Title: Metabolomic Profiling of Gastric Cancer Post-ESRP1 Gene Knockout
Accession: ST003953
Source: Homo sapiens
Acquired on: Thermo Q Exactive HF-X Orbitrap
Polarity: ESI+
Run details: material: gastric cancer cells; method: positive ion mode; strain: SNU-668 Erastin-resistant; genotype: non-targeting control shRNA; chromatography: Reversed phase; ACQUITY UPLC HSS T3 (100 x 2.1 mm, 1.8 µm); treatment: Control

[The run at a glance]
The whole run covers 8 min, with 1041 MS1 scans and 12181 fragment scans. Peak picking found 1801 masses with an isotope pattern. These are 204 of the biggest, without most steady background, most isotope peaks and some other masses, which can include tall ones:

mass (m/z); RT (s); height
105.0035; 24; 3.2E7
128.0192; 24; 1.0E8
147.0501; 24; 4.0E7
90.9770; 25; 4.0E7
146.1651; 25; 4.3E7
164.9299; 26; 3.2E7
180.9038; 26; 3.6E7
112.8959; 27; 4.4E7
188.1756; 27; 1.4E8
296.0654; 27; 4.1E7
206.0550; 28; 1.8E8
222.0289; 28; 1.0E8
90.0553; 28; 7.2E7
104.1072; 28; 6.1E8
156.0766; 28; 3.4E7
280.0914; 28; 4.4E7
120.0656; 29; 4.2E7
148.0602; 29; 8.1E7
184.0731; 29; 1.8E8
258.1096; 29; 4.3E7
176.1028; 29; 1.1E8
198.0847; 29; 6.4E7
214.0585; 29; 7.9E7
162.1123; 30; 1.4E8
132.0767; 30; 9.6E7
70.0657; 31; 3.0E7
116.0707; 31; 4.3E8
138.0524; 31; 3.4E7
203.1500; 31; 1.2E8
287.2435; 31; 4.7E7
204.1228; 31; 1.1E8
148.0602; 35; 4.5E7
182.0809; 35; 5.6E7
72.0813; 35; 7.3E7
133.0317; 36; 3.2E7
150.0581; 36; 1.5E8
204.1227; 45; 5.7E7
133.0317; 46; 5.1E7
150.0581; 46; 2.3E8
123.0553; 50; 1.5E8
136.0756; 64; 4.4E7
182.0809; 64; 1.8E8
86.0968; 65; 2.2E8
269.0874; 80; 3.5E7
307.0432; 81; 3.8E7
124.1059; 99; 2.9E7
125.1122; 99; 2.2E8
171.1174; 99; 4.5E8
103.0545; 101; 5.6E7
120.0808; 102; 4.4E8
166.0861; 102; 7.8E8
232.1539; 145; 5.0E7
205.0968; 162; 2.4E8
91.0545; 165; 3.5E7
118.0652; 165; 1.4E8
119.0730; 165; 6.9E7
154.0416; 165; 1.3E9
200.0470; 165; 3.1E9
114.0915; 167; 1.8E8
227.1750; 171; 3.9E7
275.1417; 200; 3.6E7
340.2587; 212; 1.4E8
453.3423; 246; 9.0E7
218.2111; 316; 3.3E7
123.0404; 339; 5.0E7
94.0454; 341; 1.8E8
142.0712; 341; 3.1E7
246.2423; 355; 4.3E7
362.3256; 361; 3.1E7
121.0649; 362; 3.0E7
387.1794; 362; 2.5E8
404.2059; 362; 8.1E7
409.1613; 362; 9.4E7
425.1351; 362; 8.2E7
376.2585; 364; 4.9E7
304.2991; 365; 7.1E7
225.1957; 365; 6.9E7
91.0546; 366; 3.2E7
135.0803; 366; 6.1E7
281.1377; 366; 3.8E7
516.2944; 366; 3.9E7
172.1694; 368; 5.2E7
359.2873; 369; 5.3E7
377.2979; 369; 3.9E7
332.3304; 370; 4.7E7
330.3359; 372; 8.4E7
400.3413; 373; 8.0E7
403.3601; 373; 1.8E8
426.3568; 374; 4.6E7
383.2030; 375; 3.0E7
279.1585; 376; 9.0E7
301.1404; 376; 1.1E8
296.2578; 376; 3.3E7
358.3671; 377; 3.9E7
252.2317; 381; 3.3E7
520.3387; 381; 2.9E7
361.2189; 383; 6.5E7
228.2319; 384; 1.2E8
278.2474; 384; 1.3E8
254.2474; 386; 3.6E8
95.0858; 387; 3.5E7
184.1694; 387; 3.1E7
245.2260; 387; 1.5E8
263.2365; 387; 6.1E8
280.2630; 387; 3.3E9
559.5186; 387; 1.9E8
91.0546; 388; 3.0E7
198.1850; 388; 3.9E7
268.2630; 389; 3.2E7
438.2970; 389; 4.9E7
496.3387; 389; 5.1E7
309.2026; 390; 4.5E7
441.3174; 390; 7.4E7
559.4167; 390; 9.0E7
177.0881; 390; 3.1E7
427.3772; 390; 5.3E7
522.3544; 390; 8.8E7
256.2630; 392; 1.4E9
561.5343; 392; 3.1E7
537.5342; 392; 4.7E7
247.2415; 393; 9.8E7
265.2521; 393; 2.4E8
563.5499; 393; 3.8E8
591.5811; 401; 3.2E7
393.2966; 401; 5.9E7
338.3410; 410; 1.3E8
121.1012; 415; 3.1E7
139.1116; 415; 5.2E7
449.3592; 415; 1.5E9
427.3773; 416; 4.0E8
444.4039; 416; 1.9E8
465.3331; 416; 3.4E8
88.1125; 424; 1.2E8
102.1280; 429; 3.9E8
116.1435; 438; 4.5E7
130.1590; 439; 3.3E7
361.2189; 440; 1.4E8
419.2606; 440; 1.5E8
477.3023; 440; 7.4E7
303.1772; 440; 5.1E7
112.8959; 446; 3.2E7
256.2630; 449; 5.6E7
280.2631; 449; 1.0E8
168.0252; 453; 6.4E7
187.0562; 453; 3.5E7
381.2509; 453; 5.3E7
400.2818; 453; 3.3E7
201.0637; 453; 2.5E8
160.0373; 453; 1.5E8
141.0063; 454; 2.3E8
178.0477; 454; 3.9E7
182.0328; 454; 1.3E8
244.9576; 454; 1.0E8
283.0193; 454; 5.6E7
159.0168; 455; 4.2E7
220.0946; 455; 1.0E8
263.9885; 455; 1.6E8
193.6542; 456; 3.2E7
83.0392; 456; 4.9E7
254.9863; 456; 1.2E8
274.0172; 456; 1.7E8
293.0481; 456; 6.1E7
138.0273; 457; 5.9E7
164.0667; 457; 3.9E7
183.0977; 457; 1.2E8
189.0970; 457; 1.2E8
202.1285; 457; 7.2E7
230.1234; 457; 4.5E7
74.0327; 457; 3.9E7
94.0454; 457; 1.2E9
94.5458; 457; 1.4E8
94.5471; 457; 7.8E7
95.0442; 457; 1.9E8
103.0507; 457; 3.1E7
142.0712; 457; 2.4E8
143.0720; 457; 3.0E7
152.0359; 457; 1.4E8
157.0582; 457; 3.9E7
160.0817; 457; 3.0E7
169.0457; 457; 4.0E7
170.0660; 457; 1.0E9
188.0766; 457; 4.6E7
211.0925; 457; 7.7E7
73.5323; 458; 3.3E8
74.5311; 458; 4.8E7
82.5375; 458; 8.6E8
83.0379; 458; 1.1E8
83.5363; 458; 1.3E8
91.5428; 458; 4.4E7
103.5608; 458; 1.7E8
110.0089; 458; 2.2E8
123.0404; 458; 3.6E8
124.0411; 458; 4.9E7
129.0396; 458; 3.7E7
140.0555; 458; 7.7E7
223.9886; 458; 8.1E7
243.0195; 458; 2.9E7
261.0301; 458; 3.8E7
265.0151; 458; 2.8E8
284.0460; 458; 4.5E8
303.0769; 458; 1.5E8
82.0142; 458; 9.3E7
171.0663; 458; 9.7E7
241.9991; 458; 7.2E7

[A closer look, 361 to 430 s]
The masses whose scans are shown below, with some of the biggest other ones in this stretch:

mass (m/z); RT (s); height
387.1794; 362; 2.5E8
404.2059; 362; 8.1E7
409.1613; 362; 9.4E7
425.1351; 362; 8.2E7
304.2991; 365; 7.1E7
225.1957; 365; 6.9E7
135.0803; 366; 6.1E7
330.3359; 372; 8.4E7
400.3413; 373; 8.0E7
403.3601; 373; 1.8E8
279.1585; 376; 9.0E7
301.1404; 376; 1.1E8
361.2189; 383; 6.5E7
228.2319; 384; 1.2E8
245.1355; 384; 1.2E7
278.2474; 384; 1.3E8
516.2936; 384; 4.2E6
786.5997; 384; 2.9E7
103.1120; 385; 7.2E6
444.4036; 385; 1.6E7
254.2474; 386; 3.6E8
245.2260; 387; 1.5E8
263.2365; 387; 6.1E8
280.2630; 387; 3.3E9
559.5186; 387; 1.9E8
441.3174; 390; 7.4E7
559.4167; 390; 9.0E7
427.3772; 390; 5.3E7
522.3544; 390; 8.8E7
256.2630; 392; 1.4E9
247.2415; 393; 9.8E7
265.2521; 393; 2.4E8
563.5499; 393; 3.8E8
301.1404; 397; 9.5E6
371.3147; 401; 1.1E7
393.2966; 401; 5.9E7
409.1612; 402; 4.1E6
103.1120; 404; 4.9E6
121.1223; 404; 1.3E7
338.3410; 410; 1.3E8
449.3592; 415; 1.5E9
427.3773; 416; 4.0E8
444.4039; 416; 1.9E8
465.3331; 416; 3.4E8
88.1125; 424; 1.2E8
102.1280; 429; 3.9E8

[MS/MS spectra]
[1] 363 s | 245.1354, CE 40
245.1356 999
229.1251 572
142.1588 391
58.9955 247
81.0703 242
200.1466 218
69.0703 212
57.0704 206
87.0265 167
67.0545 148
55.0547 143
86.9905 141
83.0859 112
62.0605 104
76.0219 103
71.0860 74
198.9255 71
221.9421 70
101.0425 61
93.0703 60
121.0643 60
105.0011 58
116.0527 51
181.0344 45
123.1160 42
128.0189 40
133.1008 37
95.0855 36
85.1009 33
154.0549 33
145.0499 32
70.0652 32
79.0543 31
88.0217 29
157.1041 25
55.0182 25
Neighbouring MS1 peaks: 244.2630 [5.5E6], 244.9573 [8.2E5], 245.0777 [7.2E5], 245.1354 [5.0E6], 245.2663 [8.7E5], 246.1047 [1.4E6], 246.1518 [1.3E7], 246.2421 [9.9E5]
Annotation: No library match. Formula: undetermined. Low-mass fragments fit 133.1008 C10H13+, 95.0855 C7H11+, 93.0703 C7H9+, 85.1009 C6H13+, 83.0859 C6H11+, 81.0703 C6H9+, 79.0543 C6H7+, 71.0860 C5H11+, 70.0652 C4H8N+, 69.0703 C5H9+, 67.0545 C5H7+, 62.0605 C2H8NO+, 57.0704 C4H9+, 55.0547 C4H7+.

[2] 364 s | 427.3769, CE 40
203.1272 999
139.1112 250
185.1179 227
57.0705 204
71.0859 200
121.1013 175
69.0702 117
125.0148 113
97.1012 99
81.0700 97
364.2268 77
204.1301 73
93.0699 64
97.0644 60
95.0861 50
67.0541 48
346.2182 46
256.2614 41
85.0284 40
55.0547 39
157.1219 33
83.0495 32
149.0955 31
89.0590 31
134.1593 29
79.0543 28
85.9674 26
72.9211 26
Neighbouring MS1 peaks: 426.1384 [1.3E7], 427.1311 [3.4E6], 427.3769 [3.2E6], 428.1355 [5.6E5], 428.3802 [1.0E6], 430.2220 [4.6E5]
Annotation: Likely formula C26H50O4 ([M+H]+, ion C26H51O4+). (p = 0.97). Class: Fatty Acyls.
Ranked candidates for C26H50O4 [M+H]+: bis (2ethylhexyl) sebacate, CCCCC(CC)COC(=O)CCCCCCCCC(=O)OCC(CC)CCCC (11%); Dioctyl sebacate, CCCCCCCCOC(=O)CCCCCCCCC(=O)OCCCCCCCC (8%); none of these (81%)
Peak formulas, by exact mass: 57.0705 C4H9+; 67.0541 C5H7+; 69.0702 C5H9+; 71.0859 C5H11+; 81.0700 C6H9+; 85.0284 C4H5O2+; 93.0699 C7H9+; 95.0861 C7H11+; 97.0644 C6H9O+; 97.1012 C7H13+; 121.1013 C9H13+; 139.1112 C9H15O+; 185.1179 C10H17O3+; 203.1272 C10H19O4+

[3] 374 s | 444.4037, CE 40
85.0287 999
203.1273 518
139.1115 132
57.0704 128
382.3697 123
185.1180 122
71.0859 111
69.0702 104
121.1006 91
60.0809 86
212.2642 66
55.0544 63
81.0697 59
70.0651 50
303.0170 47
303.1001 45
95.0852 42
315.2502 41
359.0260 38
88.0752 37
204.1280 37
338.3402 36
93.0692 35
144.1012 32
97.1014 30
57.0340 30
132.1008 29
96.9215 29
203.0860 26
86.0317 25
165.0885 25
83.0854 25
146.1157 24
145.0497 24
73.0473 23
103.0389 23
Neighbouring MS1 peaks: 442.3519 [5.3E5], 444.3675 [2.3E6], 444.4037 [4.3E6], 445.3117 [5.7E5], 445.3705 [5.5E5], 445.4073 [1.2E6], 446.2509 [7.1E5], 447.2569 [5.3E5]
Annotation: Ion formula probably C26H54NO4+. This scan alone may not settle the call. (p = 0.83).
Peak formulas, by exact mass: 55.0544 C4H7+; 57.0704 C4H9+; 69.0702 C5H9+; 71.0859 C5H11+; 81.0697 C6H9+; 85.0287 C4H5O2+; 95.0852 C7H11+; 121.1006 C9H13+; 139.1115 C9H15O+; 185.1180 C10H17O3+; 203.1273 C10H19O4+

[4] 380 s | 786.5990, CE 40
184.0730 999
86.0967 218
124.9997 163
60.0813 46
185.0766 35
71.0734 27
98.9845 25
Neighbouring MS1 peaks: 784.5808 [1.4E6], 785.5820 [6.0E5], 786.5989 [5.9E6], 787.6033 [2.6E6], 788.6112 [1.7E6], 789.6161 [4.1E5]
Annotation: [M+H]+ of PC 36:2, C44H84NO8P (rule-based lipid annotation).
Peak formulas, by exact mass: 60.0813 C3H10N+; 86.0967 C5H12N+; 124.9997 C2H6O4P+; 184.0730 C5H15NO4P+

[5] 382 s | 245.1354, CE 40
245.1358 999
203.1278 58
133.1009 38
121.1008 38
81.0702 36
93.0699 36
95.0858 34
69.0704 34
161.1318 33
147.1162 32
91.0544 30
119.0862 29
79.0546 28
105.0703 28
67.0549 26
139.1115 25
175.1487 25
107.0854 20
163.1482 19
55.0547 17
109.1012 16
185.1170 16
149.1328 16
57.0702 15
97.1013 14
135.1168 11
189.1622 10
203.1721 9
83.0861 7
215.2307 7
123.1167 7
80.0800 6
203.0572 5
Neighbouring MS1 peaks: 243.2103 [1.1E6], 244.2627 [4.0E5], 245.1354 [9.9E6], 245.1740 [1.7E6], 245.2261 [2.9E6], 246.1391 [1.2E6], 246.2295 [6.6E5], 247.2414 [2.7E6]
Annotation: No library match. Candidate ion formulas, none certain: C10H22NaO5+ 0.16. Low-mass fragments fit 135.1168 C10H15+, 133.1009 C10H13+, 121.1008 C9H13+, 119.0862 C9H11+, 109.1012 C8H13+, 107.0854 C8H11+, 105.0703 C8H9+, 95.0858 C7H11+, 93.0699 C7H9+, 91.0544 C7H7+, 83.0861 C6H11+, 81.0702 C6H9+, 79.0546 C6H7+, 69.0704 C5H9+, 57.0702 C4H9+, 55.0547 C4H7+.

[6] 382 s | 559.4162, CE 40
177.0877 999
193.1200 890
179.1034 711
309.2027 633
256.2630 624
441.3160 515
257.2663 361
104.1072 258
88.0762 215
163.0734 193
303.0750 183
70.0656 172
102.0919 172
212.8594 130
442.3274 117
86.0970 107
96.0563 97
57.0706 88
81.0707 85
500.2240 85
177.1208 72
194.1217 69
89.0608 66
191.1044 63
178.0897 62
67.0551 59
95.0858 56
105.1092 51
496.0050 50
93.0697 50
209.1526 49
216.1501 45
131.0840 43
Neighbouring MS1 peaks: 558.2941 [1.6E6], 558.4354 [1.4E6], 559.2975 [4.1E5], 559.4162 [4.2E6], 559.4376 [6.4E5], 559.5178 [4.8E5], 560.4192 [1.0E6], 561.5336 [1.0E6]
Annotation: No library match. Formula: undetermined. Low-mass fragments fit 104.1072 C5H14NO+, 102.0919 C5H12NO+, 95.0858 C7H11+, 93.0697 C7H9+, 88.0762 C4H10NO+, 86.0970 C5H12N+, 70.0656 C4H8N+.

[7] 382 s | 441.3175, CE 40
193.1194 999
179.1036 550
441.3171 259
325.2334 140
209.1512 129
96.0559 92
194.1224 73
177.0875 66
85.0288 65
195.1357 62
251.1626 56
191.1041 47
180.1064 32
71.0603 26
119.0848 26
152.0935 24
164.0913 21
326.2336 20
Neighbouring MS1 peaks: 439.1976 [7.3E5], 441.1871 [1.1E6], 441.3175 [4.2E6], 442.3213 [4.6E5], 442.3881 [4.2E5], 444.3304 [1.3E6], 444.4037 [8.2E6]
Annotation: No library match. Candidate ion formulas, none certain: C21H41N6O4+ 0.13. Low-mass fragments fit 96.0559 C4H6N3+, 85.0288 C4H5O2+.

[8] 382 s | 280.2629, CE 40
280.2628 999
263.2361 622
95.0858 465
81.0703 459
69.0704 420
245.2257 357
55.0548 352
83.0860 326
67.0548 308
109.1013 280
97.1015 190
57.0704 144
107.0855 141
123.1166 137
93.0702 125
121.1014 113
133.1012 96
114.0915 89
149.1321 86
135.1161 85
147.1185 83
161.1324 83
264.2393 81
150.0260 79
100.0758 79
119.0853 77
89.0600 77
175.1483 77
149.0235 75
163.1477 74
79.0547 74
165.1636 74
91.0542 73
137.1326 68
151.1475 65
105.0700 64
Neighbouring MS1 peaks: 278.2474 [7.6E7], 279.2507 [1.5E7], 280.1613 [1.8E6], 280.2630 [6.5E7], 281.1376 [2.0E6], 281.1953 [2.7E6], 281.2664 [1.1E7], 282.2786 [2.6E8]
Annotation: The ion is C18H34NO+. (p = 1.00).
Peak formulas, by exact mass: 55.0548 C4H7+; 57.0704 C4H9+; 67.0548 C5H7+; 69.0704 C5H9+; 79.0547 C6H7+; 81.0703 C6H9+; 83.0860 C6H11+; 91.0542 C7H7+; 93.0702 C7H9+; 95.0858 C7H11+; 97.1015 C7H13+; 100.0758 C5H10NO+; 105.0700 C8H9+; 107.0855 C8H11+; 109.1013 C8H13+; 114.0915 C6H12NO+; 119.0853 C9H11+; 121.1014 C9H13+; 123.1166 C9H15+; 133.1012 C10H13+; 135.1161 C10H15+; 137.1326 C10H17+; 149.1321 C11H17+; 151.1475 C11H19+; 163.1477 C12H19+; 165.1636 C12H21+; 245.2257 C18H29+ (loss of H2O + NH3); 280.2628 C18H34NO+ (precursor)

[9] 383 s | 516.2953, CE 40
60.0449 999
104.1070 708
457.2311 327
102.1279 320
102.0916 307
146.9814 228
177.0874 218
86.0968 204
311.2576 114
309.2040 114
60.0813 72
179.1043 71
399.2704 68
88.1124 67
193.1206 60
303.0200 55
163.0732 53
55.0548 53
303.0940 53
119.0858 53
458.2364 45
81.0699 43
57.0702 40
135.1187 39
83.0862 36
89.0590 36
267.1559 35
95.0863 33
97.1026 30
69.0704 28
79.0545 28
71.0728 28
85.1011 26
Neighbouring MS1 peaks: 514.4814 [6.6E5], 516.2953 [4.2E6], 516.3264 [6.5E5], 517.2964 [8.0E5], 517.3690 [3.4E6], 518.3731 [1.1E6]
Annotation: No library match. Formula: undetermined. Low-mass fragments fit 119.0858 C9H11+, 104.1070 C5H14NO+, 102.1279 C6H16N+, 102.0916 C5H12NO+, 88.1124 C5H14N+, 86.0968 C5H12N+, 60.0813 C3H10N+, 60.0449 C2H6NO+, 55.0548 C4H7+.

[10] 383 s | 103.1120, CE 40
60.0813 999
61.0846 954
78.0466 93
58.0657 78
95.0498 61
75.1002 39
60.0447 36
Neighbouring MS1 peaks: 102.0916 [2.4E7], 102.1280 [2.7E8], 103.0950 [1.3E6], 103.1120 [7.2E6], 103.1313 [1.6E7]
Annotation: Ion formula probably C6H15O+. Another ion of the same compound would help confirm this. The spectrum may be mixed.

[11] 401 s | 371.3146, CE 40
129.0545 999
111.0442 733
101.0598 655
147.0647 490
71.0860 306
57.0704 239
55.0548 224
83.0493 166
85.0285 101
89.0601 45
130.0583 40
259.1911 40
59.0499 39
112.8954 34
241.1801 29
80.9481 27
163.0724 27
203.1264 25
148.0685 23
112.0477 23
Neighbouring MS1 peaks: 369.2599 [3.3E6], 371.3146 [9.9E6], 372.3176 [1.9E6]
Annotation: Putatively Di(2-ethylhexyl) adipate (C22H42O4, [M+H]+): CCCCC(CC)COC(=O)CCCCC(=O)OCC(CC)CCCC.
Peak formulas, by exact mass: 55.0548 C4H7+; 57.0704 C4H9+ (piece *CCCC); 59.0499 C3H7O+; 71.0860 C5H11+; 83.0493 C5H7O+; 101.0598 C5H9O2+; 111.0442 C6H7O2+; 129.0545 C6H9O3+; 147.0647 C6H11O4+; 241.1801 C14H25O3+ (piece *C(=O)CCCCC(=O)OCC(CC)CCCC); 259.1911 C14H27O4+ (piece *OC(=O)CCCCC(=O)OCC(CC)CCCC)

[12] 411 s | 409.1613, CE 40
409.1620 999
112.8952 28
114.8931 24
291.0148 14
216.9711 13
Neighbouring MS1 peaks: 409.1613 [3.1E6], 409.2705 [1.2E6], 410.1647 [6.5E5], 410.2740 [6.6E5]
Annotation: Ion formula probably C22H26NaO6+. Another ion of the same compound would help confirm this.

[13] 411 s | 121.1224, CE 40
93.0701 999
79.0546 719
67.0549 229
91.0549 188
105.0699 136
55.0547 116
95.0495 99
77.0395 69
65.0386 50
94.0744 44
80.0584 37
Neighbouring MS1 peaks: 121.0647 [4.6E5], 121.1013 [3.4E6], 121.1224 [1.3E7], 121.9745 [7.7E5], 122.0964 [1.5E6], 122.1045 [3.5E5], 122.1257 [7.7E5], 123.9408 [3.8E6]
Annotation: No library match. Formula: undetermined.

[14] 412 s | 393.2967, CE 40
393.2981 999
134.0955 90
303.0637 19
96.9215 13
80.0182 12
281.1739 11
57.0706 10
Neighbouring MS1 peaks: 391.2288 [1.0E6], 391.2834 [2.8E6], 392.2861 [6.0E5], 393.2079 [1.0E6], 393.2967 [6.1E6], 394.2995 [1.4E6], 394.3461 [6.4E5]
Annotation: Comes out with scan 11, and together they fit one molecule, C22H42O4, as [M+H]+ there and [M+Na]+ here. That would make the ion C22H42NaO4+.

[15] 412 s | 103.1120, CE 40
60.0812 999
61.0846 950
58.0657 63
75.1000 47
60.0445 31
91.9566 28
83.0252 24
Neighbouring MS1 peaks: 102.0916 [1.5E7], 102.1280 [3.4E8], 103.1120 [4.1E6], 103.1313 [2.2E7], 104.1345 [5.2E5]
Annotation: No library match. Formula: undetermined. Low-mass fragments fit 60.0812 C3H10N+, 58.0657 C3H8N+. The spectrum may be mixed.

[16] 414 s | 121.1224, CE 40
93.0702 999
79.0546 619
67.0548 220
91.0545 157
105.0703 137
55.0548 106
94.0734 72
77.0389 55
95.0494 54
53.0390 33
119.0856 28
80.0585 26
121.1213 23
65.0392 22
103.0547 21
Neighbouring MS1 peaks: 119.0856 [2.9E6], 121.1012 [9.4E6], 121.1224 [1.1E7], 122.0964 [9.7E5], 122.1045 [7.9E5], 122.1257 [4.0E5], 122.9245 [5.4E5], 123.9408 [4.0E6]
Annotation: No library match. Formula: undetermined.

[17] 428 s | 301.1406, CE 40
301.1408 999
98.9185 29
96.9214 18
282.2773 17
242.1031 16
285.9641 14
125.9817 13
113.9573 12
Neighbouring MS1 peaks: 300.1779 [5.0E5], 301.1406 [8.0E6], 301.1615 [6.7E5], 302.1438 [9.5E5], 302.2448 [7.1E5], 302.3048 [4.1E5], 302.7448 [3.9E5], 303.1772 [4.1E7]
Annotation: The ion is C16H22NaO4+. Another ion of the same compound would help confirm this.

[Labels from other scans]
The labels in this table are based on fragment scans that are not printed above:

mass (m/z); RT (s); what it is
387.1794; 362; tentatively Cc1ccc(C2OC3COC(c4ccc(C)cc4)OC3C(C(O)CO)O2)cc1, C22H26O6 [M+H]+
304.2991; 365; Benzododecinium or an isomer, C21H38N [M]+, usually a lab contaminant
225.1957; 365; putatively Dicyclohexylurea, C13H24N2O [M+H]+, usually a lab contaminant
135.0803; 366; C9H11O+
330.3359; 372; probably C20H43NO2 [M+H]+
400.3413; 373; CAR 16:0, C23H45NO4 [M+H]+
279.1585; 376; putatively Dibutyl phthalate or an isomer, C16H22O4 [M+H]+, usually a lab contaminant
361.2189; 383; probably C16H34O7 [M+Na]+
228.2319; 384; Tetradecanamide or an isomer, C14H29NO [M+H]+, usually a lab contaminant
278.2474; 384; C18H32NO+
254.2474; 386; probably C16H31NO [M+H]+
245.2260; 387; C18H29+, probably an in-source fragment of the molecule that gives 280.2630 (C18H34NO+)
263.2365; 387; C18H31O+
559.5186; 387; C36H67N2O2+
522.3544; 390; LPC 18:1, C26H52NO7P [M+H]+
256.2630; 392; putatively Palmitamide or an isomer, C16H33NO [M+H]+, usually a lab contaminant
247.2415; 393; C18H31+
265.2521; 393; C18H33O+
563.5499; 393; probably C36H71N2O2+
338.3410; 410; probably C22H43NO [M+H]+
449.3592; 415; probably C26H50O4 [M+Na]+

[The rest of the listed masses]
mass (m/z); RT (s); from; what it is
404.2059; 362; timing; probably [M+NH4]+ of the molecule that gives 387.1794 (C22H26O6)
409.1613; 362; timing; probably [M+Na]+ of the molecule that gives 387.1794 (C22H26O6)
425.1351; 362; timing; probably [M+K]+ of the molecule that gives 387.1794 (C22H26O6)
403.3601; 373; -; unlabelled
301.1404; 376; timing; probably [M+Na]+ of the molecule that gives 279.1585 (putatively Dibutyl phthalate or an isomer), usually a lab contaminant
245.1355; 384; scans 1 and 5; unlabelled
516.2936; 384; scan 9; unlabelled
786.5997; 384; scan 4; PC 36:2, C44H84NO8P [M+H]+
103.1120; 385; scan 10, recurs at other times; tentatively C6H15O+ (the spectrum may be mixed) (perhaps background, or a peak's tail)
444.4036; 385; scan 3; tentatively C26H54NO4+
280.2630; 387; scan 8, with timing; probably [M+NH4]+ of the molecule that gives 263.2365 (C18H30O)
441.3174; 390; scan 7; unlabelled
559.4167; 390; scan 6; unlabelled
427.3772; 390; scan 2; probably C26H50O4 [M+H]+
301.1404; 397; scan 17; probably C16H22NaO4+
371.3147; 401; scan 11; putatively Di(2-ethylhexyl) adipate, C22H42O4 [M+H]+, usually a lab contaminant
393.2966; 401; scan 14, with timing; probably [M+Na]+ of the molecule that gives 371.3147 (putatively Di(2-ethylhexyl) adipate), usually a lab contaminant
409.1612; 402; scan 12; tentatively C22H26NaO6+
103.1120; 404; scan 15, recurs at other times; unlabelled (perhaps background, or a peak's tail)
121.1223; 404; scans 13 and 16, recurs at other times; unlabelled (perhaps background, or a peak's tail)
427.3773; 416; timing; probably [M+H]+ of the molecule that gives 449.3592 (C26H50O4)
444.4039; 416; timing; probably [M+NH4]+ of the molecule that gives 449.3592 (C26H50O4)
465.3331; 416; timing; probably [M+K]+ of the molecule that gives 449.3592 (C26H50O4)
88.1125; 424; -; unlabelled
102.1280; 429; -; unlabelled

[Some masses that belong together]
- At 362 s, 4 masses probably come from one molecule, tentatively Cc1ccc(C2OC3COC(c4ccc(C)cc4)OC3C(C(O)CO)O2)cc1 (C22H26O6): 387.1794 [M+H]+, 409.1613 [M+Na]+, 404.2059 [M+NH4]+ and 425.1351 [M+K]+.
- At 376 s, 2 masses probably come from one molecule, putatively Dibutyl phthalate or an isomer (C16H22O4), usually a lab contaminant: 279.1585 [M+H]+ and 301.1404 [M+Na]+.
- At 387 s, 2 masses probably come from one molecule, C18H30O: 263.2365 [M+H]+ and 280.2630 [M+NH4]+.
- At 401 s, 2 masses probably come from one molecule, putatively Di(2-ethylhexyl) adipate (C22H42O4), usually a lab contaminant: 371.3147 [M+H]+ and 393.2966 [M+Na]+.
- At 415 s, 4 masses probably come from one molecule, C26H50O4: 449.3592 [M+Na]+, 427.3773 [M+H]+, 444.4039 [M+NH4]+ and 465.3331 [M+K]+.